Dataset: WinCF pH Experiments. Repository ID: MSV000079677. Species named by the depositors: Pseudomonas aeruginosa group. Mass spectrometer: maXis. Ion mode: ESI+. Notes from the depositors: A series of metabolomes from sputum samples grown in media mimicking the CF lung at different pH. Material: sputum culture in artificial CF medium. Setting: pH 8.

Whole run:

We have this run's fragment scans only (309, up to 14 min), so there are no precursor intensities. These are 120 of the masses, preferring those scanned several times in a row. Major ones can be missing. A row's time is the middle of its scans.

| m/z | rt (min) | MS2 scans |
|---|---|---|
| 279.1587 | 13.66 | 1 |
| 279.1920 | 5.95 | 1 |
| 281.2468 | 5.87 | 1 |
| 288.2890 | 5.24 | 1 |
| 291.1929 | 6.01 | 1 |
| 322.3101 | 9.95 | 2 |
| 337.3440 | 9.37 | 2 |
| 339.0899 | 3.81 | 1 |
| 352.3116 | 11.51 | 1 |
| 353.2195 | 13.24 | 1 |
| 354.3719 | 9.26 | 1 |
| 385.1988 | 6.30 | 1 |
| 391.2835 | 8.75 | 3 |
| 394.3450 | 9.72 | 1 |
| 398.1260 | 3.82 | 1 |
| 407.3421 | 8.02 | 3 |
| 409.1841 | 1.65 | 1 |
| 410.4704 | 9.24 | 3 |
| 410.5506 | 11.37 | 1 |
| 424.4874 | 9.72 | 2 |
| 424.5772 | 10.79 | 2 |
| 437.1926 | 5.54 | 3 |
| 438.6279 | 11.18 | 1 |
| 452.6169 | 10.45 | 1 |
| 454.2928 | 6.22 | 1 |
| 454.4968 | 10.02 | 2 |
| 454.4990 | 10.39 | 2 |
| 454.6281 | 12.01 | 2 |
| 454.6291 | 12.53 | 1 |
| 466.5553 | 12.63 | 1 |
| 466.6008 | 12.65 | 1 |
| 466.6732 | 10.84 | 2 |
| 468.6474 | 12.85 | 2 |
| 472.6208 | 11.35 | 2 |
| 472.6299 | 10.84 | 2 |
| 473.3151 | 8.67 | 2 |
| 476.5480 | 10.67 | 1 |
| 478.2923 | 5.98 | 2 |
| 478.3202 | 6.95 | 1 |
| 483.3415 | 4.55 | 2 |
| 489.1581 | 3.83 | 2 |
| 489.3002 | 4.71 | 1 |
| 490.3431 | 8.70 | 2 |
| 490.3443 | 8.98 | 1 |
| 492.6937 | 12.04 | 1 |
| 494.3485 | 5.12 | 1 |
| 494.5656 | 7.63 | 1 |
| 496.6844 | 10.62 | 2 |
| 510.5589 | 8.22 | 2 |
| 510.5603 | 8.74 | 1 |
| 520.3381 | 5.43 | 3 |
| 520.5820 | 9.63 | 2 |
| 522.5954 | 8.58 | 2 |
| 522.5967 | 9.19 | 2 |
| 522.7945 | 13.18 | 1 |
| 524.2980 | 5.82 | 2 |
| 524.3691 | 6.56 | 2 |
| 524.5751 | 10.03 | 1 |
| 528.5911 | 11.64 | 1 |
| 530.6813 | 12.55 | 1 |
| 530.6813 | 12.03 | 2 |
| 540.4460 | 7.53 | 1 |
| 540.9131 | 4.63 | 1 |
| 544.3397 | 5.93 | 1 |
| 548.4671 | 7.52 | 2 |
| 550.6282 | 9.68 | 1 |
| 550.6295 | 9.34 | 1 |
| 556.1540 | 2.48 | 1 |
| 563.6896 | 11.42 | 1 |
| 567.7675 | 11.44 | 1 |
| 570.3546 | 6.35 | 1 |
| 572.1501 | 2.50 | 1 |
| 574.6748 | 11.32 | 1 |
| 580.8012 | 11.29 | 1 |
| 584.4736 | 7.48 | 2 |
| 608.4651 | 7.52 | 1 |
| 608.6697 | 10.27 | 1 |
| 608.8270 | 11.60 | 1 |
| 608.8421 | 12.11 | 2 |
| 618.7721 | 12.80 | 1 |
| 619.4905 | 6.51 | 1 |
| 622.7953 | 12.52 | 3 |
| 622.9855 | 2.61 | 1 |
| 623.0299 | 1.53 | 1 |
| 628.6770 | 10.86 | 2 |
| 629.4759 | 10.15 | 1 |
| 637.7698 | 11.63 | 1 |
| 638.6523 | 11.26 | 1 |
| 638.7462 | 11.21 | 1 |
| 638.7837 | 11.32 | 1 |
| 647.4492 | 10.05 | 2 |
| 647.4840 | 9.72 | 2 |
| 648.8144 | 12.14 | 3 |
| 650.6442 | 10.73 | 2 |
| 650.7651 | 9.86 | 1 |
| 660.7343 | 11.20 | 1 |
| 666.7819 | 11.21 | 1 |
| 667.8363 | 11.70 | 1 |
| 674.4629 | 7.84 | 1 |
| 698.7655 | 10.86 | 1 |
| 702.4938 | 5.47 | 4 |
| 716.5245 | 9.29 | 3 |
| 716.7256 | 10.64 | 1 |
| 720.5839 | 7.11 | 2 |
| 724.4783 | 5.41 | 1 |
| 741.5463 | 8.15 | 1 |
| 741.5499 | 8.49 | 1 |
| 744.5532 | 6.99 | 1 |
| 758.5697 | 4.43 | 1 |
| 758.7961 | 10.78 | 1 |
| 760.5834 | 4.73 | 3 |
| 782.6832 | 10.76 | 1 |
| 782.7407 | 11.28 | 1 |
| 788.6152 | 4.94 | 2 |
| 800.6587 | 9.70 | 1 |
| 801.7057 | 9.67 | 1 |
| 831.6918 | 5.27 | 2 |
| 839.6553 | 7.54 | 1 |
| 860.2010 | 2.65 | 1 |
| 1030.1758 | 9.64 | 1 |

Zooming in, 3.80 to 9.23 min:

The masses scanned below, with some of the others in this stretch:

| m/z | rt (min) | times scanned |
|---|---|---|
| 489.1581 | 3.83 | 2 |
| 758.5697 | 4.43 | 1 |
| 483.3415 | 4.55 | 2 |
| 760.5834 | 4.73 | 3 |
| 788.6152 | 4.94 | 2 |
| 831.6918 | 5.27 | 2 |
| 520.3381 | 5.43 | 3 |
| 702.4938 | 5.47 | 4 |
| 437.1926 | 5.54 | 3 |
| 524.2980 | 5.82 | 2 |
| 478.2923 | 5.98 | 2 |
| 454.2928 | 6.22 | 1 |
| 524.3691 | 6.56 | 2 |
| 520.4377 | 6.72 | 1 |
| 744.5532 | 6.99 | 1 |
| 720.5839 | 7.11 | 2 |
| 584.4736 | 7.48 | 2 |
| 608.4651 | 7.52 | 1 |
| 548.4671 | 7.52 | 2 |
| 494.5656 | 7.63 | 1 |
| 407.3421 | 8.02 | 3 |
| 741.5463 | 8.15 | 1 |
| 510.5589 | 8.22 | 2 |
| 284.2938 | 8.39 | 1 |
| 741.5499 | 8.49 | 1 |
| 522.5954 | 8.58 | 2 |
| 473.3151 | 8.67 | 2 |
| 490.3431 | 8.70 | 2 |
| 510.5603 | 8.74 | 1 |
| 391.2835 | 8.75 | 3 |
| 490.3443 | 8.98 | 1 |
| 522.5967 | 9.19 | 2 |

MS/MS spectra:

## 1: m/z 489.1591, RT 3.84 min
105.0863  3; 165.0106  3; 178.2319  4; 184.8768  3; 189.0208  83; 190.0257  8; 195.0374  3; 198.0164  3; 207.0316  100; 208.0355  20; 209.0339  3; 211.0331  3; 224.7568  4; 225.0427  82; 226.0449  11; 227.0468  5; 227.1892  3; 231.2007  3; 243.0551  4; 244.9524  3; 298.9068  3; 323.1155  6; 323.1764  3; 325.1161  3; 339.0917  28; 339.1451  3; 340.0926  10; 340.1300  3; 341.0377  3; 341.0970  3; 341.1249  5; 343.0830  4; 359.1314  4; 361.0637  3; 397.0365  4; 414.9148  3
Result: Likely siloxane background ion. Estimated probability 0.95.

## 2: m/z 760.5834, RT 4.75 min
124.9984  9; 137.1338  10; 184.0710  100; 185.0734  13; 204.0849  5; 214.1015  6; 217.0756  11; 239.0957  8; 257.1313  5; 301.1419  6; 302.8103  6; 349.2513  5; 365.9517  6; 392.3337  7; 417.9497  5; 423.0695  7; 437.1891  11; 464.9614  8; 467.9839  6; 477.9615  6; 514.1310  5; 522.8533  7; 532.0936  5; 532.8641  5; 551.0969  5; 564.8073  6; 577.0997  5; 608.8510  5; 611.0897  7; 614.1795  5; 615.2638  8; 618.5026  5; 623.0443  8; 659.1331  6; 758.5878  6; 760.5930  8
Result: The ion is C42H83NO8P+. This scan alone may not settle the call.

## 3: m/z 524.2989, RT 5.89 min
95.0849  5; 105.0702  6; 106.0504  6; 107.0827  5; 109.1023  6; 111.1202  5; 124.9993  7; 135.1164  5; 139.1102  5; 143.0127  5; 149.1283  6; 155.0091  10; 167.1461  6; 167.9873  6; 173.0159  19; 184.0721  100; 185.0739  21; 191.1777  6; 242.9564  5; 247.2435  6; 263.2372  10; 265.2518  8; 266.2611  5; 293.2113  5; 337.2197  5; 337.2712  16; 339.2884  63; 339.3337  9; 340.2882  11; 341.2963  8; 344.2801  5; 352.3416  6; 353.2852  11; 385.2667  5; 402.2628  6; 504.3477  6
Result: Likely the lipid LPS 18:1 (C24H46NO9P, [M+H]+). Estimated probability 0.75.
Peak assignments:
- 95.0849 = C7H11+
- 105.0702 = C8H9+
- 106.0504 = C3H8NO3+
- 124.9993 = C2H6O4P+
- 135.1164 = C10H15+
- 155.0091 = C3H8O5P+
- 184.0721 = C5H15NO4P+
- 263.2372 = C18H31O+
- 265.2518 = C18H33O+
- 293.2113 = C18H29O3+
- 337.2712 = C21H37O3+ loss of C3H10NO6P
- 339.2884 = C21H39O3+ loss of C3H8NO6P
- 344.2801 = C19H38NO4+ loss of C5H9O5P
- 402.2628 = C17H41NO7P+ loss of C7H6O2

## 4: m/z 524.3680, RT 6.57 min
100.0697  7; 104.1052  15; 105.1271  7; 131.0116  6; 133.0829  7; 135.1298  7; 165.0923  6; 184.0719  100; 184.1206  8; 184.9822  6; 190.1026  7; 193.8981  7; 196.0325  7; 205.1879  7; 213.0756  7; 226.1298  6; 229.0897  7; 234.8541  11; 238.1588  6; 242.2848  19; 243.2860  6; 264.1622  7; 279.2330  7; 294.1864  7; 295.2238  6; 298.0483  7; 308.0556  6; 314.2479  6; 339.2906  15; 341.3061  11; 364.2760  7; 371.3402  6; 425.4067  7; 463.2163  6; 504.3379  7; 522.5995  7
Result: Ion formula probably C26H55NO7P+. This scan alone may not settle the call. Estimated probability 0.89.
Peak assignments:
- 238.1588 = C17H20N+
- 242.2848 = C16H36N+
- 279.2330 = C18H31O2+
- 339.2906 = C21H39O3+
- 341.3061 = C21H41O3+ loss of C5H14NO4P

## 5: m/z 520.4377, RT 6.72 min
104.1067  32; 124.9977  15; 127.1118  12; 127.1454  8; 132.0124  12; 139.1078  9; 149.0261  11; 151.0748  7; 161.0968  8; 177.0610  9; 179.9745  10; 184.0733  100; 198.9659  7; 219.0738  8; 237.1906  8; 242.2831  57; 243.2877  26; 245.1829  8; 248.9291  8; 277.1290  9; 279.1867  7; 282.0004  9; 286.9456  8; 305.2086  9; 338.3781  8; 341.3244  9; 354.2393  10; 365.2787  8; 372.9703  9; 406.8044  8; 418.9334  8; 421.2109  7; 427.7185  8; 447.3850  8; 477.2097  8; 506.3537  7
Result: Fragments with one fitting formula: 104.1067 C5H14NO+. Often a marker: 104.1067 (choline); isomers are possible. Tentative formulas, best first: C29H62NO4S+ 0.11.

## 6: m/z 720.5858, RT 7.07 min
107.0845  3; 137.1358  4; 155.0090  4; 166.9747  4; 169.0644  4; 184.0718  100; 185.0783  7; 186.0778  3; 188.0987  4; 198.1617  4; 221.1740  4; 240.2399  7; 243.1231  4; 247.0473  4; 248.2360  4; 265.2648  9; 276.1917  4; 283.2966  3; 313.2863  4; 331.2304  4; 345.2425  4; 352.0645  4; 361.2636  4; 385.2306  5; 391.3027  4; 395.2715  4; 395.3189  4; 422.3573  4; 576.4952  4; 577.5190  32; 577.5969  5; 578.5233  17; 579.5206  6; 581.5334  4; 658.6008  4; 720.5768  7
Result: Likely the lipid PC O-32:0 (C40H82NO7P, [M+H]+). Estimated probability 0.75.
Peak assignments:
- 221.1740 = C11H25O4+
- 345.2425 = C22H33O3+
- 577.5190 = C37H69O4+
- 578.5233 = C33H73NO4P+ loss of C7H10O3

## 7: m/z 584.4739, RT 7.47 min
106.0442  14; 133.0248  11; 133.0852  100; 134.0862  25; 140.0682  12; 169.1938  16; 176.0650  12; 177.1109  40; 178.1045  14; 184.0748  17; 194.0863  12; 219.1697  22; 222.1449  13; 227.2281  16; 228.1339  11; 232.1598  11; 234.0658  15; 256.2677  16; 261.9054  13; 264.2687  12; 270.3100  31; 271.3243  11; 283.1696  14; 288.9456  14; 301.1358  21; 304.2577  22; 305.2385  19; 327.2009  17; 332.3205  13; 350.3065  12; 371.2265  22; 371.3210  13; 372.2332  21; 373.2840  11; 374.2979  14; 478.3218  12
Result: Likely formula C30H62O9 ([M+NH4]+, ion C30H66NO9+).

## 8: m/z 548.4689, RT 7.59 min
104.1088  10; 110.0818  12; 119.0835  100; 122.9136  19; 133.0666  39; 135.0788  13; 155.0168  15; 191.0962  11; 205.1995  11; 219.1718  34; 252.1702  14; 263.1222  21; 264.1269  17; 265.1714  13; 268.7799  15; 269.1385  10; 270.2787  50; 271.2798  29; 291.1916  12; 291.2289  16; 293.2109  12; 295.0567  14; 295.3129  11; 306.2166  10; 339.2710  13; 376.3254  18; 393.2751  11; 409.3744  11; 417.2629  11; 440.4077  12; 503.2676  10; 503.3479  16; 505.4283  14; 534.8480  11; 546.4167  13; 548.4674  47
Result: Ion formula probably C34H62NO4+. This scan alone may not settle the call. Some main peaks are unassigned, so the spectrum may be mixed.

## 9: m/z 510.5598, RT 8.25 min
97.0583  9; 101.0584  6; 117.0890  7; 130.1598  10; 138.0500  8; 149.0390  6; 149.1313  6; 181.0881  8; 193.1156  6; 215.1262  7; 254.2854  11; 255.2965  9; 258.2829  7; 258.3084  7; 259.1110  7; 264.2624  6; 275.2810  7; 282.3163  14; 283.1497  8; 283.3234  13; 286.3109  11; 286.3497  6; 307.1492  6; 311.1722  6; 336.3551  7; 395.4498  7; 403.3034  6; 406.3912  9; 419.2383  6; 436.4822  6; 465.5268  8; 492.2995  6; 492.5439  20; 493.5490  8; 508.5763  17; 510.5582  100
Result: Ion formula probably C34H72NO+. This scan alone may not settle the call.

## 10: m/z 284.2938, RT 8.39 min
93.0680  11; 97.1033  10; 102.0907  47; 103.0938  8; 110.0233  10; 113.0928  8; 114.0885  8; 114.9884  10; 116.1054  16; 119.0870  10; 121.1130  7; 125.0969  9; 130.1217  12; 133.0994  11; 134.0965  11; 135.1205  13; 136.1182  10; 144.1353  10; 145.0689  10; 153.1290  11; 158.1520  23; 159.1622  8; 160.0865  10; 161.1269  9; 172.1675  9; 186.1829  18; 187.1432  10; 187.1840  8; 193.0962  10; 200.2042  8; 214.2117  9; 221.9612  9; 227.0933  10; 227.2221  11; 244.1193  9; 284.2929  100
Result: Ion formula probably C18H38NO+.

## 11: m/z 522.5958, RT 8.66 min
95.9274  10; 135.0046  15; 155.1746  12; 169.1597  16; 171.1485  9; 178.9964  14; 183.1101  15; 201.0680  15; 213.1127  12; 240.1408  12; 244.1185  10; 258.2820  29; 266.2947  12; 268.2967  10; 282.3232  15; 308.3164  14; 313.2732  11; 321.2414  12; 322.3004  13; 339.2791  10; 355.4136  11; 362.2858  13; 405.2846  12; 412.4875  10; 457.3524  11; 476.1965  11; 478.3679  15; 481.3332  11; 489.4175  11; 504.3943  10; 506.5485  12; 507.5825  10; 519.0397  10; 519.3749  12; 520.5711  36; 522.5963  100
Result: Ion formula probably C36H76N+. Some main peaks are unassigned, so the spectrum may be mixed.

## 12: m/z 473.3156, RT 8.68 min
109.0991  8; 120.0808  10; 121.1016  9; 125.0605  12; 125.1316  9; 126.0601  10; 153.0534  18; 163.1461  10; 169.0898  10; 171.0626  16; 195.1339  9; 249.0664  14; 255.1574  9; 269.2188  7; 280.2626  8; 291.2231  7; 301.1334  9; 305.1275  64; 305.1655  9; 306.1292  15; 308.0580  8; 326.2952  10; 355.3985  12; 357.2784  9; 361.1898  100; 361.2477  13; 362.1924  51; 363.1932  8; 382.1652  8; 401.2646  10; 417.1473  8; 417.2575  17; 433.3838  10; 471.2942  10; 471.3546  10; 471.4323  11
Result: Ion formula probably C29H46O3P+. This scan alone may not settle the call.

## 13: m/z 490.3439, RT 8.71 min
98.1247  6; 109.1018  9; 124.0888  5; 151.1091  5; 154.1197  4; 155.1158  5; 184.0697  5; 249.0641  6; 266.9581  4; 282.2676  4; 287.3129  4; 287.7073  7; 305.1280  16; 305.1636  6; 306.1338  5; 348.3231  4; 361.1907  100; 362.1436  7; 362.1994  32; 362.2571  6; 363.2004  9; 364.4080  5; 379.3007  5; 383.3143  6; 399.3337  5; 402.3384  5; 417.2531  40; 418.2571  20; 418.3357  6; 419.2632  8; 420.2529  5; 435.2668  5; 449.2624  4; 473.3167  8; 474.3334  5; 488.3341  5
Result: Fragments with one fitting formula: 109.1018 C8H13+. Tentative formulas, best first: C31H44N3O2+ 0.25.

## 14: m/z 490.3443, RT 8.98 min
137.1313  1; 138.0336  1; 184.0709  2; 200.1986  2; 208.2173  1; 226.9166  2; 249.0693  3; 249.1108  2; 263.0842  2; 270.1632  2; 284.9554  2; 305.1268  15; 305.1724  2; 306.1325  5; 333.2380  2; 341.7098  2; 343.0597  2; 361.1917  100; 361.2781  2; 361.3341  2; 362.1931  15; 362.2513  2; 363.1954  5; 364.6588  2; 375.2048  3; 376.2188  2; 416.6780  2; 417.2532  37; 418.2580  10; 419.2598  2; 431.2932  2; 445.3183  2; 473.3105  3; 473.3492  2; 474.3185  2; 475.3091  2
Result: The ion is C31H44N3O2+. This scan alone may not settle the call. Estimated probability 0.93.
Peak assignments:
- 305.1268 = C19H17N2O2+ loss of C12H27N
- 361.1917 = C23H25N2O2+ loss of C8H19N
- 417.2532 = C27H33N2O2+ loss of C4H11N

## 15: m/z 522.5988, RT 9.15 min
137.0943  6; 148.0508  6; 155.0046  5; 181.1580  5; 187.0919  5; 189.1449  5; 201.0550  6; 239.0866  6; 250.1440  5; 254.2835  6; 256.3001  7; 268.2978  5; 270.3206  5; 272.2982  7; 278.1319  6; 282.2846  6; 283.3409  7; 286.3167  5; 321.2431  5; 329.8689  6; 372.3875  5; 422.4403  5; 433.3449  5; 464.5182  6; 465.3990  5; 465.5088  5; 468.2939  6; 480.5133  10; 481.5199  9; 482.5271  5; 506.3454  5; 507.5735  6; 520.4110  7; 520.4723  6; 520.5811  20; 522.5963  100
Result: Ion formula probably C36H76N+.

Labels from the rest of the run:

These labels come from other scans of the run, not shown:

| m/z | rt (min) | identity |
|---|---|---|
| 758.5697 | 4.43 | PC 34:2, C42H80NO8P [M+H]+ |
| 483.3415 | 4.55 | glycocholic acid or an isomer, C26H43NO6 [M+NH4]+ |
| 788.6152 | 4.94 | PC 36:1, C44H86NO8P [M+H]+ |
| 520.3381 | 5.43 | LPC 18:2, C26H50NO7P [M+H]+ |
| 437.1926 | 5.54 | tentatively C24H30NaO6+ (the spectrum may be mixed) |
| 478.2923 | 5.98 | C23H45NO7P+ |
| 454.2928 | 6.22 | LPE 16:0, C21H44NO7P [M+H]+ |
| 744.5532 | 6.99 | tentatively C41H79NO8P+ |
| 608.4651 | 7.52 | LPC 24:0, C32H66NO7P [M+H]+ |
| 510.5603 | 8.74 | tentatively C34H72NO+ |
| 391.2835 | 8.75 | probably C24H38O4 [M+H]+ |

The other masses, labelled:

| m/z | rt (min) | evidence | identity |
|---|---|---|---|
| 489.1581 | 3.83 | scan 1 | probably a siloxane background ion |
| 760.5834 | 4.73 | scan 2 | probably C42H83NO8P+ |
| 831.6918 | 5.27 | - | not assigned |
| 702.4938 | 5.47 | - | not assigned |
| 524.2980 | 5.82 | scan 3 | likely LPS 18:1, C24H46NO9P [M+H]+ |
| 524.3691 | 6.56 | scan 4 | tentatively C26H55NO7P+ |
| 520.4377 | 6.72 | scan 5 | not assigned |
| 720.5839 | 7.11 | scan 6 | likely PC O-32:0, C40H82NO7P [M+H]+ |
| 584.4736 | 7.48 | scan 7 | probably C30H62O9 [M+NH4]+ |
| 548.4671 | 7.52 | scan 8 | tentatively C34H62NO4+ (the spectrum may be mixed) |
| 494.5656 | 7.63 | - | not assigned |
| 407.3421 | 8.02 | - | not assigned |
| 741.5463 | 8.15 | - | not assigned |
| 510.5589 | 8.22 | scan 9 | tentatively C34H72NO+ |
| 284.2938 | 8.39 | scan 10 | tentatively C18H38NO+ |
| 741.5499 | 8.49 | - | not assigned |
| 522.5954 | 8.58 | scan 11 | tentatively C36H76N+ (the spectrum may be mixed) |
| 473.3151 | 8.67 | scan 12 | tentatively C29H46O3P+ |
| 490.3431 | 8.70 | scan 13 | not assigned |
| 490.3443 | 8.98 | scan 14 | probably C31H44N3O2+ |
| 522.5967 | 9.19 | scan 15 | tentatively C36H76N+ |